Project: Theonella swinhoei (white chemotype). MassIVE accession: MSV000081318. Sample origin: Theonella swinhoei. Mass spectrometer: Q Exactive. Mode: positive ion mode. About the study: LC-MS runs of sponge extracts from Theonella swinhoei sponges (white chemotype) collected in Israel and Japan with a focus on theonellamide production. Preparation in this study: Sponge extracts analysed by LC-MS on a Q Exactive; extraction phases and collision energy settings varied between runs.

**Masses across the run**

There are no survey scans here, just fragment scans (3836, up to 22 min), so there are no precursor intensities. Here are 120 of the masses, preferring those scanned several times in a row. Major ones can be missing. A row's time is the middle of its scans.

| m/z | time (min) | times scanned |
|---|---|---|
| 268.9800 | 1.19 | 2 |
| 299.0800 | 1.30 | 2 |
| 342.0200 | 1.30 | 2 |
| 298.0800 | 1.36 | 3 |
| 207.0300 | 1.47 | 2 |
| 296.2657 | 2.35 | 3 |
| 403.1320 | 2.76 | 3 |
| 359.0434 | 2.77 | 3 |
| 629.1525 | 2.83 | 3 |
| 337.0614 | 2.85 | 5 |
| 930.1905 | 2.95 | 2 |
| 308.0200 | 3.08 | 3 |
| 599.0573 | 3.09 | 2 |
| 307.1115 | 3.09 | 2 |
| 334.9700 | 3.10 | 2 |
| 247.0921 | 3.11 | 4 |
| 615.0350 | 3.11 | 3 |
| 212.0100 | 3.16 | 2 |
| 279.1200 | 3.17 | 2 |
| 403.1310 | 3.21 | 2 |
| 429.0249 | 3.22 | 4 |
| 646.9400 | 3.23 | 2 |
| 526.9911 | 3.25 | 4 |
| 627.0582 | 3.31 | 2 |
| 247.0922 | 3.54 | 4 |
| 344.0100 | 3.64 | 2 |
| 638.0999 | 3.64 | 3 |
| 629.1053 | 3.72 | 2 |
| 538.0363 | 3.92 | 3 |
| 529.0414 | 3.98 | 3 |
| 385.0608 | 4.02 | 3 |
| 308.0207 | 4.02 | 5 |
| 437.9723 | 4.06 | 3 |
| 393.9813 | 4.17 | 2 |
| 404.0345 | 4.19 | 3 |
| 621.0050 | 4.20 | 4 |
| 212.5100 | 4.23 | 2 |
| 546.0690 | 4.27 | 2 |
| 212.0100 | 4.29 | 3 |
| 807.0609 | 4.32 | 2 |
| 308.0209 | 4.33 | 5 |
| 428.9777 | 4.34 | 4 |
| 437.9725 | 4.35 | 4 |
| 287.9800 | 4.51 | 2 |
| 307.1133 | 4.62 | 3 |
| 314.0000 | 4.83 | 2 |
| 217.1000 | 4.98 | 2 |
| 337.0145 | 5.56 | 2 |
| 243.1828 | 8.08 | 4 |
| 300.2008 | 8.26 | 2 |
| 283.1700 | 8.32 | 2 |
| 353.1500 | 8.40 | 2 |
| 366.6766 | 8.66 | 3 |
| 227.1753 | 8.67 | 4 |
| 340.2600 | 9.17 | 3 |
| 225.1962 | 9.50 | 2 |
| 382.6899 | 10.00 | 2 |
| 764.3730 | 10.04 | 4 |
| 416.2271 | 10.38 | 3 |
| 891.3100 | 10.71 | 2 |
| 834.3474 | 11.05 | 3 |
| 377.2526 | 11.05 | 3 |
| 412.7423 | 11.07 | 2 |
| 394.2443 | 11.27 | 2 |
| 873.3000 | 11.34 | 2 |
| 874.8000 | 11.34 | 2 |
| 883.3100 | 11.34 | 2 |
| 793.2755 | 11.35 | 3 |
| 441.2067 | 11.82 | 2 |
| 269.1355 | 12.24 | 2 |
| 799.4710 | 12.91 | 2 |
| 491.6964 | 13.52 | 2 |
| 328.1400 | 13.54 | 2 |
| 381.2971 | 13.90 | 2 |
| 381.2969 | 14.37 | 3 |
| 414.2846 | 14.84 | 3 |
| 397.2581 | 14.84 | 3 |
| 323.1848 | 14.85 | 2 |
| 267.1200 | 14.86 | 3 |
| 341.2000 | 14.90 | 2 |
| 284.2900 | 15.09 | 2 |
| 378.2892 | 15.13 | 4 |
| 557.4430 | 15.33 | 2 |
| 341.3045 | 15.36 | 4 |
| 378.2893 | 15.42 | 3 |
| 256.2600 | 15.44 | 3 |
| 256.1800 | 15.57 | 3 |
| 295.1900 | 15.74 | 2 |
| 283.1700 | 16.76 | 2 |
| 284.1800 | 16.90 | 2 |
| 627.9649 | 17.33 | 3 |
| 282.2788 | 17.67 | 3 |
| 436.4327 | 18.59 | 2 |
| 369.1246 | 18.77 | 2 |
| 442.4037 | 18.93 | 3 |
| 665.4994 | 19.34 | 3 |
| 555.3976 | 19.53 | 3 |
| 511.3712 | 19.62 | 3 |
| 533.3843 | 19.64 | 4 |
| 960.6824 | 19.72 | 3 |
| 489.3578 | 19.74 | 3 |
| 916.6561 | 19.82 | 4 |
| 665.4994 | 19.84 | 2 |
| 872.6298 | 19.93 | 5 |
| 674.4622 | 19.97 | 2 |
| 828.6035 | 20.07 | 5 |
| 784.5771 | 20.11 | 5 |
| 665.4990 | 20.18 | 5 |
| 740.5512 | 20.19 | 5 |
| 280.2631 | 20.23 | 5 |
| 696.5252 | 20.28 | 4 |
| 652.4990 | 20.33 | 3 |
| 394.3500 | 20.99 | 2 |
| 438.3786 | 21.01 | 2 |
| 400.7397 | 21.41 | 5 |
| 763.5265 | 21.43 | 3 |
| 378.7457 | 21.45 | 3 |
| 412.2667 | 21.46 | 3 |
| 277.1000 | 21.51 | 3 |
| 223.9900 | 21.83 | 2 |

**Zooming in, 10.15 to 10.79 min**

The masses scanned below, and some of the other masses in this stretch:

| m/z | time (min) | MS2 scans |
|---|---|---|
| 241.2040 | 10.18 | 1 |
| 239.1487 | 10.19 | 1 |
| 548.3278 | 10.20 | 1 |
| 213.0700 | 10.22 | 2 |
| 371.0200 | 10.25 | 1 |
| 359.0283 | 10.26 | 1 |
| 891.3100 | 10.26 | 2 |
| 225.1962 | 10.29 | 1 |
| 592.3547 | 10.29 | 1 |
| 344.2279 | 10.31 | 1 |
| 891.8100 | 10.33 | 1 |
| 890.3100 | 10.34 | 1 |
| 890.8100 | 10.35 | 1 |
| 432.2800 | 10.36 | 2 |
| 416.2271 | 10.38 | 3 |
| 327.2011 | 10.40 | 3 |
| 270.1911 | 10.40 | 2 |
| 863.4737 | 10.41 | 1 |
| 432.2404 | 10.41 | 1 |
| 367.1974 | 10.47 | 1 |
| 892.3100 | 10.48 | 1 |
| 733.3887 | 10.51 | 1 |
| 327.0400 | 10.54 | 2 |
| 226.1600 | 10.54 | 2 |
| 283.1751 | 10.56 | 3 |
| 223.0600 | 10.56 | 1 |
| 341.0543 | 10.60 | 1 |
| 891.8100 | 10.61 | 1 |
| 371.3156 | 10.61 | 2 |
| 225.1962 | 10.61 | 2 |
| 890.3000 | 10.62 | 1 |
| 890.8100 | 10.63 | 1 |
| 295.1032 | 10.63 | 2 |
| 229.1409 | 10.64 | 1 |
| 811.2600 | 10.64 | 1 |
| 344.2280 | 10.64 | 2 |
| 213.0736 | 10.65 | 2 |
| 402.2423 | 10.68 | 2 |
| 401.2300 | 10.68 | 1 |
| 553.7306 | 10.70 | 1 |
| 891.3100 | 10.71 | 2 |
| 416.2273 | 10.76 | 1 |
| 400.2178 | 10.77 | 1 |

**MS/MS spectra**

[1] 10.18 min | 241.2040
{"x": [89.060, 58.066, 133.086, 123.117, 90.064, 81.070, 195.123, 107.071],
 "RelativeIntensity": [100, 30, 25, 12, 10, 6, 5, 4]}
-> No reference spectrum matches. Formula: undetermined.

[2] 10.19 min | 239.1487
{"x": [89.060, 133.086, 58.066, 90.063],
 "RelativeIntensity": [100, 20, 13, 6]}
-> Ion formula C10H23O6+; adduct and structure open. Likely class: Organooxygen compounds. May be an in-source fragment.
Fragment ions: 89.060 = C4H9O2+ | 133.086 = C6H13O3+

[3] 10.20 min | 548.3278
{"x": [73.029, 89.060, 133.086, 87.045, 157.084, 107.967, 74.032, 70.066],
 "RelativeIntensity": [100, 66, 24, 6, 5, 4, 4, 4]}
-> Likely formula C23H46O13 ([M+NH4]+, ion C23H50NO13+). Likely class: Carboxylic acids and derivatives.
Fragment ions: 73.029 = C3H5O2+ | 87.045 = C4H7O2+ | 89.060 = C4H9O2+ | 133.086 = C6H13O3+
Structure candidates for C23H46O13 [M+NH4]+, most likely first: O=COCCOCCOCCOCCOCCOCCOCCOCCOCCOCCOCCO (in silico), p=0.20 | other, p=0.80

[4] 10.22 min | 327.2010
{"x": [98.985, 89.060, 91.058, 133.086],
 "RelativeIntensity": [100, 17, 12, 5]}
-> Ion formula probably C14H31O8+. This spectrum alone may not be enough to confirm it. Some main peaks are unassigned, so the spectrum may be mixed.

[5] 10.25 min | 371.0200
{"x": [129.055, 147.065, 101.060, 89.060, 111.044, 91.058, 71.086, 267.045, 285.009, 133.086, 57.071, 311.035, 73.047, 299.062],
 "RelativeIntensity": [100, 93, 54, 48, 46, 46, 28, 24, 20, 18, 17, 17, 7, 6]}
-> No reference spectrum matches. Formula: undetermined. Small ions: 133.086 C6H13O3+, 129.055 C6H9O3+, 111.044 C6H7O2+, 101.060 C5H9O2+, 89.060 C4H9O2+, 71.086 C5H11+.

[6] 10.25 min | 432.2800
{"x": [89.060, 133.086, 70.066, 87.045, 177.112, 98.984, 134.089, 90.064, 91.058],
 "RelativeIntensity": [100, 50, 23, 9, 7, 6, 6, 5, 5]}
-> Ion formula C18H42NO10+; adduct and structure open. Likely class: Organooxygen compounds.
Fragment ions: 87.045 = C4H7O2+ | 89.060 = C4H9O2+ | 133.086 = C6H13O3+ | 177.112 = C8H17O4+

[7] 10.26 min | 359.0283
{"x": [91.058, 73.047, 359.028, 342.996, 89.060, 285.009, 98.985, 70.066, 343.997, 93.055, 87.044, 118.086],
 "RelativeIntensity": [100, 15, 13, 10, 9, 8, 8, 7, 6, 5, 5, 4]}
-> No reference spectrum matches. Formula: undetermined. Small ions: 93.055 C3H9O3+, 89.060 C4H9O2+, 70.066 C4H8N+.

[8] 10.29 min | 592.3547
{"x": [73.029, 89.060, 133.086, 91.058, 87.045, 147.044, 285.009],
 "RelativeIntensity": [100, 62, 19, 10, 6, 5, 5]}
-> Likely formula C25H50O14 ([M+NH4]+, ion C25H54NO14+). Likely class: Carboxylic acids and derivatives.
Fragment ions: 73.029 = C3H5O2+ | 87.045 = C4H7O2+ | 89.060 = C4H9O2+ | 133.086 = C6H13O3+ | 147.044 = C9H7O2+
Structure candidates for C25H50O14 [M+NH4]+, most likely first: O=COCCOCCOCCOCCOCCOCCOCCOCCOCCOCCOCCOCCO (in silico), p=0.19 | COC(=O)COCCOCCOCCOCCOCCOCCOCCOCCOCCOCCOCCO, p=0.05 | O=C(O)CCOCCOCCOCCOCCOCCOCCOCCOCCOCCOCCOCCO, p=0.04 | other, p=0.72

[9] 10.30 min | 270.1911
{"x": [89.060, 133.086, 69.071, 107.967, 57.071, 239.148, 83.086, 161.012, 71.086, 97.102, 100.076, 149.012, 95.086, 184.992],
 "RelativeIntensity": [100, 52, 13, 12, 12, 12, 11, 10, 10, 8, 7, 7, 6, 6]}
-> [M+NH4]+ of C11H24O6; a weak lead is 2,5,8,11,14-Pentaoxahexadecan-16-ol, COCCOCCOCCOCCOCCO or something close to it. Likely class: Organooxygen compounds.
Fragment ions: 57.071 = C4H9+ | 69.071 = C5H9+ | 71.086 = C5H11+ | 83.086 = C6H11+ | 89.060 = C4H9O2+ | 95.086 = C7H11+ | 97.102 = C7H13+ | 133.086 = C6H13O3+
Structure candidates for C11H24O6 [M+NH4]+, most likely first: 2,5,8,11,14-Pentaoxahexadecan-16-ol, COCCOCCOCCOCCOCCO, p=0.29 | other, p=0.71

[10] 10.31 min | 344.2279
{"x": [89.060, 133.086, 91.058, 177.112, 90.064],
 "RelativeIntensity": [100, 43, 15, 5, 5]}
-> heptaethylene glycol, OCCOCCOCCOCCOCCOCCOCCO; C14H30O8, [M+NH4]+. No standard was run. Likely class: Organooxygen compounds.
Fragment ions: 89.060 = C4H9O2+ from *CCOCCO | 133.086 = C6H13O3+ from *CCOCCOCCO | 177.112 = C8H17O4+ from *CCOCCOCCOCCO
Structure candidates for C14H30O8 [M+NH4]+, most likely first: heptaethylene glycol, OCCOCCOCCOCCOCCOCCOCCO, p=0.92 | other, p=0.08

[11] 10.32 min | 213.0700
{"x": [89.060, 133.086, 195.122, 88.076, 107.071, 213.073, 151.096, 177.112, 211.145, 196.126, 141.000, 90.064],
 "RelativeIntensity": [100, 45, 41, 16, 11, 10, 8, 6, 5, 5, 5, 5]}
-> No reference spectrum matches. Formula: undetermined. Small ions: 88.076 C4H10NO+.

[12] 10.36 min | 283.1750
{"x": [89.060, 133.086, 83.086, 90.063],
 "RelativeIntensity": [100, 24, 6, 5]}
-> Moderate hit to Hexaethylene glycol, OCCOCCOCCOCCOCCOCCO; C12H26O7 as [M+H]+. The formula is firmer than the structure. Class: Organic oxygen compounds > Organooxygen compounds.
Fragment ions: 89.060 = C4H9O2+ | 133.086 = C6H13O3+

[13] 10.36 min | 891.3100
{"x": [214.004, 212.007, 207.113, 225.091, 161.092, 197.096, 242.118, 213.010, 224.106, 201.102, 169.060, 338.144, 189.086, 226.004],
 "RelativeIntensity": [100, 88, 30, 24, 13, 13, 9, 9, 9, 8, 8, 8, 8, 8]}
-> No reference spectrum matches. Formula: undetermined. Small ions: 161.092 C6H13N2O3+.

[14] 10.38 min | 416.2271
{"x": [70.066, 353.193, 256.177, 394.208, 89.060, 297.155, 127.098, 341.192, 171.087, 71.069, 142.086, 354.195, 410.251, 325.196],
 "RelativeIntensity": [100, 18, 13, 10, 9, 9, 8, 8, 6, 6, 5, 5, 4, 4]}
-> Ion formula probably C20H34NO8+. This spectrum alone may not be enough to confirm it.
Fragment ions: 70.066 = C4H8N+ | 89.060 = C4H9O2+ | 142.086 = C7H12NO2+ | 297.155 = C12H25O8+

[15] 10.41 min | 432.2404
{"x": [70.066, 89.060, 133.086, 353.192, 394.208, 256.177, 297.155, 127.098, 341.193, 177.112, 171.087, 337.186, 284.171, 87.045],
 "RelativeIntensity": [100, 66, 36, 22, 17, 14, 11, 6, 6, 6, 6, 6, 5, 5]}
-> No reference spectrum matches. Formula: undetermined. Small ions: 127.098 C5H11N4+, 89.060 C4H9O2+, 87.045 C4H7O2+, 70.066 C4H8N+.

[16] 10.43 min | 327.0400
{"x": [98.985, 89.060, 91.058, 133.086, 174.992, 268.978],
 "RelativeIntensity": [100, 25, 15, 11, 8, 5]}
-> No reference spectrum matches. Formula: undetermined. Small ions: 133.086 C6H13O3+, 89.060 C4H9O2+.

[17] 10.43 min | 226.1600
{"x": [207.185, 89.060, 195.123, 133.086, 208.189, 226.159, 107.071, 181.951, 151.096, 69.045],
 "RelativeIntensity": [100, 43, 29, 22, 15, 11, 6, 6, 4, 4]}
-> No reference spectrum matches. Formula: undetermined.

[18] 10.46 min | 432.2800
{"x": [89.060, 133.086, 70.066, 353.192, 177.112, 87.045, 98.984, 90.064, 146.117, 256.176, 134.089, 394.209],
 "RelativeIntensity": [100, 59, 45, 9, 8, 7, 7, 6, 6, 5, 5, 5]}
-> Ion formula C18H42NO10+; adduct and structure open. Likely class: Organooxygen compounds.
Fragment ions: 87.045 = C4H7O2+ | 89.060 = C4H9O2+ | 133.086 = C6H13O3+ | 177.112 = C8H17O4+

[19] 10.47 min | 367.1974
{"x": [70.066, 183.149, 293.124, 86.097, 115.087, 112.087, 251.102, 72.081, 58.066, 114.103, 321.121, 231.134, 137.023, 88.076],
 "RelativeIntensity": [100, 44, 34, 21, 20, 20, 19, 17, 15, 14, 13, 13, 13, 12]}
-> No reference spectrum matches. Formula: undetermined. Small ions: 115.087 C5H11N2O+, 114.103 C5H12N3+, 112.087 C5H10N3+, 88.076 C4H10NO+, 86.097 C5H12N+, 72.081 C4H10N+, 70.066 C4H8N+.

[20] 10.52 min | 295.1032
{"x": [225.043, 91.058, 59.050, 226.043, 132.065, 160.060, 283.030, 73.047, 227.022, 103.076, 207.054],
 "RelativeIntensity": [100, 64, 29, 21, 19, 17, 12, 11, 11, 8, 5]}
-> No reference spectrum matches. Formula: undetermined. Small ions: 132.065 C5H10NO3+, 103.076 C5H11O2+, 59.050 C3H7O+.

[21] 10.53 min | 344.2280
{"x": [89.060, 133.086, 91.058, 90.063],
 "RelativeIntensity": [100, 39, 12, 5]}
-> heptaethylene glycol, OCCOCCOCCOCCOCCOCCOCCO; C14H30O8, [M+NH4]+. No standard was run. Likely class: Organooxygen compounds.
Fragment ions: 89.060 = C4H9O2+ from *CCOCCO | 133.086 = C6H13O3+ from *CCOCCOCCO
Structure candidates for C14H30O8 [M+NH4]+, most likely first: heptaethylene glycol, OCCOCCOCCOCCOCCOCCOCCO, p=0.93 | other, p=0.07

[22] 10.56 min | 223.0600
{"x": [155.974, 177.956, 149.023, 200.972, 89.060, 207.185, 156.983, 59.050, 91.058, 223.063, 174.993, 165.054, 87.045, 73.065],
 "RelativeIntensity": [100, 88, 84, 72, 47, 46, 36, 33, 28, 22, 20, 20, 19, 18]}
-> Ion formula probably C11H11O5+. Some main peaks are unassigned, so the spectrum may be mixed.

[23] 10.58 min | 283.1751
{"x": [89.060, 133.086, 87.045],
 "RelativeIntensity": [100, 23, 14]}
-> Level 3: C12H26O7 | [M+H]+ | Hexaethylene glycol or isomer | OCCOCCOCCOCCOCCOCCO. (Organic oxygen compounds > Organooxygen compounds).
Fragment ions: 87.045 = C4H7O2+ | 89.060 = C4H9O2+ | 133.086 = C6H13O3+

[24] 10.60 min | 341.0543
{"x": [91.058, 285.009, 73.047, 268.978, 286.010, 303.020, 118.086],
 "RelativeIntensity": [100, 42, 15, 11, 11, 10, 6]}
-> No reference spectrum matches. Formula candidates: C12H13N4O6S+, score 0.10. Small ions: 118.086 C5H12NO2+.

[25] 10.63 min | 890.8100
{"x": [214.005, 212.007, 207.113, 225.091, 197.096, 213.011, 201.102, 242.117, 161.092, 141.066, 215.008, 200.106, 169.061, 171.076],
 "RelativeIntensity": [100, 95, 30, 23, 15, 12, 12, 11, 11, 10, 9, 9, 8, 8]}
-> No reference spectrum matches. Formula: undetermined. Small ions: 171.076 C7H11N2O3+, 141.066 C6H9N2O2+.

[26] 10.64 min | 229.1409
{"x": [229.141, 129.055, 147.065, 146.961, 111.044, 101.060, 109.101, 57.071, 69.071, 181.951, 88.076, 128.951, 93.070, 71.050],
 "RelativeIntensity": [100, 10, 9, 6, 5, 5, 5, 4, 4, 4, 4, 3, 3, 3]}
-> Ion formula probably C10H22NaO4+. This spectrum alone may not be enough to confirm it.
Fragment ions: 57.071 = C4H9+ | 69.071 = C5H9+ | 71.050 = C4H7O+ | 93.070 = C7H9+ | 101.060 = C5H9O2+ | 109.101 = C8H13+ | 229.141 = C10H22NaO4+ precursor

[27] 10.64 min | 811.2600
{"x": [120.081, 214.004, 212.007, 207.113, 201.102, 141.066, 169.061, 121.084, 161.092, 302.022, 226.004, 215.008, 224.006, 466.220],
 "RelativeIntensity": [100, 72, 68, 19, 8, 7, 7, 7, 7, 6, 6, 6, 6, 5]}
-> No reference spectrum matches. Formula: undetermined. Small ions: 169.061 C7H9N2O3+, 120.081 C8H10N+.

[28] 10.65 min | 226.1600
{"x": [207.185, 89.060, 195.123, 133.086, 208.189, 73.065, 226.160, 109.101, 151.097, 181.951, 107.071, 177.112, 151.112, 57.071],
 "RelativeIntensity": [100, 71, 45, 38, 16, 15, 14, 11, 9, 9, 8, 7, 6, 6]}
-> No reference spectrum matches. Formula: undetermined.

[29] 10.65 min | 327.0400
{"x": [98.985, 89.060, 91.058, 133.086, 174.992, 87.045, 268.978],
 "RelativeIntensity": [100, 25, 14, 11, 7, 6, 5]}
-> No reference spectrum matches. Formula: undetermined. Small ions: 133.086 C6H13O3+, 89.060 C4H9O2+, 87.045 C4H7O2+.

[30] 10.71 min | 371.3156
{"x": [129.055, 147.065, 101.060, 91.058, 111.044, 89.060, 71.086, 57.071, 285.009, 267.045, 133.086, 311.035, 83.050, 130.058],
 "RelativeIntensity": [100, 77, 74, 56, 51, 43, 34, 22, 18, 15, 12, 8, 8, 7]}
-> Likely Di(2-ethylhexyl) adipate, CCCCC(CC)COC(=O)CCCCC(=O)OCC(CC)CCCC or a close isomer (C22H42O4, [M+H]+). Likely class: Fatty Acyls.
Fragment ions: 57.071 = C4H9+ | 71.086 = C5H11+ | 83.050 = C5H7O+ | 101.060 = C5H9O2+ | 111.044 = C6H7O2+ | 129.055 = C6H9O3+ | 147.065 = C6H11O4+
Structure candidates for C22H42O4 [M+H]+, most likely first: Di(2-ethylhexyl) adipate, CCCCC(CC)COC(=O)CCCCC(=O)OCC(CC)CCCC, p=0.30 | Dioctyl adipate, CCCCCCCCOC(=O)CCCCC(=O)OCCCCCCCC, p=0.07 | other, p=0.63

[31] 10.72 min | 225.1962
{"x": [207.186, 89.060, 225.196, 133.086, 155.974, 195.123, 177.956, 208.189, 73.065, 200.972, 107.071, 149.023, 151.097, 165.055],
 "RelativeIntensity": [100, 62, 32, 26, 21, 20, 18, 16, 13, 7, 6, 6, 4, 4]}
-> Likely formula C13H24N2O ([M+H]+, ion C13H25N2O+).

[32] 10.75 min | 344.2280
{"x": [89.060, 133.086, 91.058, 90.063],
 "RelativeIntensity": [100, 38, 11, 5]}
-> heptaethylene glycol, OCCOCCOCCOCCOCCOCCOCCO; C14H30O8, [M+NH4]+. No standard was run. Likely class: Organooxygen compounds.
Fragment ions: 89.060 = C4H9O2+ from *CCOCCO | 133.086 = C6H13O3+ from *CCOCCOCCO
Structure candidates for C14H30O8 [M+NH4]+, most likely first: heptaethylene glycol, OCCOCCOCCOCCOCCOCCOCCO, p=0.93 | other, p=0.07

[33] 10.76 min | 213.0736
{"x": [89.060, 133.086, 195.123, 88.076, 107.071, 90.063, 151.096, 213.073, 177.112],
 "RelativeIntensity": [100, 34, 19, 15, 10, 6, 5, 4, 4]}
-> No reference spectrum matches. Formula: undetermined. Small ions: 133.086 C6H13O3+, 107.071 C4H11O3+, 89.060 C4H9O2+.

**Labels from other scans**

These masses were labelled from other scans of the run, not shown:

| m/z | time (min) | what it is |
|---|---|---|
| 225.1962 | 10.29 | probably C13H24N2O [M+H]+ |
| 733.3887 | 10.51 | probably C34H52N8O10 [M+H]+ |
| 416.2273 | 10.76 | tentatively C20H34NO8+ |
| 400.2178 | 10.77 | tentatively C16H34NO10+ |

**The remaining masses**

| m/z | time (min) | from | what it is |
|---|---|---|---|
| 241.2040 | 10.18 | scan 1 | unknown |
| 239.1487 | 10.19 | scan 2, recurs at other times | C10H23O6+ (perhaps background, or a peak's tail) |
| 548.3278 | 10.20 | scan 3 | probably C23H46O13 [M+NH4]+, in a PEG-type series, so probably a contaminant |
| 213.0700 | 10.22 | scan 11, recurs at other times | unknown (perhaps background, or a peak's tail) |
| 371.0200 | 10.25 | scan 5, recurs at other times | unknown (perhaps background, or a peak's tail) |
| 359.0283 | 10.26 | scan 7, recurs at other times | unknown (perhaps background, or a peak's tail) |
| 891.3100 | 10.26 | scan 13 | unknown |
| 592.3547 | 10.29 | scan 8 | probably C25H50O14 [M+NH4]+, in a PEG-type series, so probably a contaminant |
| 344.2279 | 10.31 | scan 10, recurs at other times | heptaethylene glycol, C14H30O8 [M+NH4]+, usually a lab contaminant (perhaps background, or a peak's tail) |
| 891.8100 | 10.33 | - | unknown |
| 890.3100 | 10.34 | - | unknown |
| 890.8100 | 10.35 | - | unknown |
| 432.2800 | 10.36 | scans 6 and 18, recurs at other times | C18H42NO10+ (perhaps background, or a peak's tail) |
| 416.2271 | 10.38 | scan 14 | tentatively C20H34NO8+ |
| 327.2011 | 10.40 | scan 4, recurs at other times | tentatively C14H31O8+ (the spectrum may be mixed) (perhaps background, or a peak's tail) |
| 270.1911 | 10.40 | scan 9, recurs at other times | tentatively 2,5,8,11,14-Pentaoxahexadecan-16-ol or an isomer, C11H24O6 [M+NH4]+, usually a lab contaminant (perhaps background, or a peak's tail) |
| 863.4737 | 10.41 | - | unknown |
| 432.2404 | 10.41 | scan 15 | unknown |
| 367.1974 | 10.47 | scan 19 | unknown |
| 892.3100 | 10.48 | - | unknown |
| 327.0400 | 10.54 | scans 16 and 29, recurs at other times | unknown (perhaps background, or a peak's tail) |
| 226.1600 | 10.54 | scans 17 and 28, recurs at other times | unknown (perhaps background, or a peak's tail) |
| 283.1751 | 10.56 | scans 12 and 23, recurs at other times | tentatively Hexaethylene glycol or an isomer, C12H26O7 [M+H]+, usually a lab contaminant (perhaps background, or a peak's tail) |
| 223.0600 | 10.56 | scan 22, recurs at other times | tentatively C11H11O5+ (the spectrum may be mixed) (perhaps background, or a peak's tail) |
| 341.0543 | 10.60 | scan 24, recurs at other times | unknown (perhaps background, or a peak's tail) |
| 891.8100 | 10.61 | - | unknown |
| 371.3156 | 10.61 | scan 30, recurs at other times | likely Di(2-ethylhexyl) adipate or an isomer, C22H42O4 [M+H]+, usually a lab contaminant (perhaps background, or a peak's tail) |
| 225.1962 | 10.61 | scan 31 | probably C13H24N2O [M+H]+ |
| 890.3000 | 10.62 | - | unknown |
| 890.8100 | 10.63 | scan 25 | unknown |
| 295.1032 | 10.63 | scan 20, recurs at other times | unknown (perhaps background, or a peak's tail) |
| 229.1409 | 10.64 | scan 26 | tentatively C10H22NaO4+ |
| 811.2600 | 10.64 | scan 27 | unknown |
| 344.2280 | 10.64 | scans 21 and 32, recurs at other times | heptaethylene glycol, C14H30O8 [M+NH4]+, usually a lab contaminant (perhaps background, or a peak's tail) |
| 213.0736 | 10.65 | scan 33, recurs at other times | unknown (perhaps background, or a peak's tail) |
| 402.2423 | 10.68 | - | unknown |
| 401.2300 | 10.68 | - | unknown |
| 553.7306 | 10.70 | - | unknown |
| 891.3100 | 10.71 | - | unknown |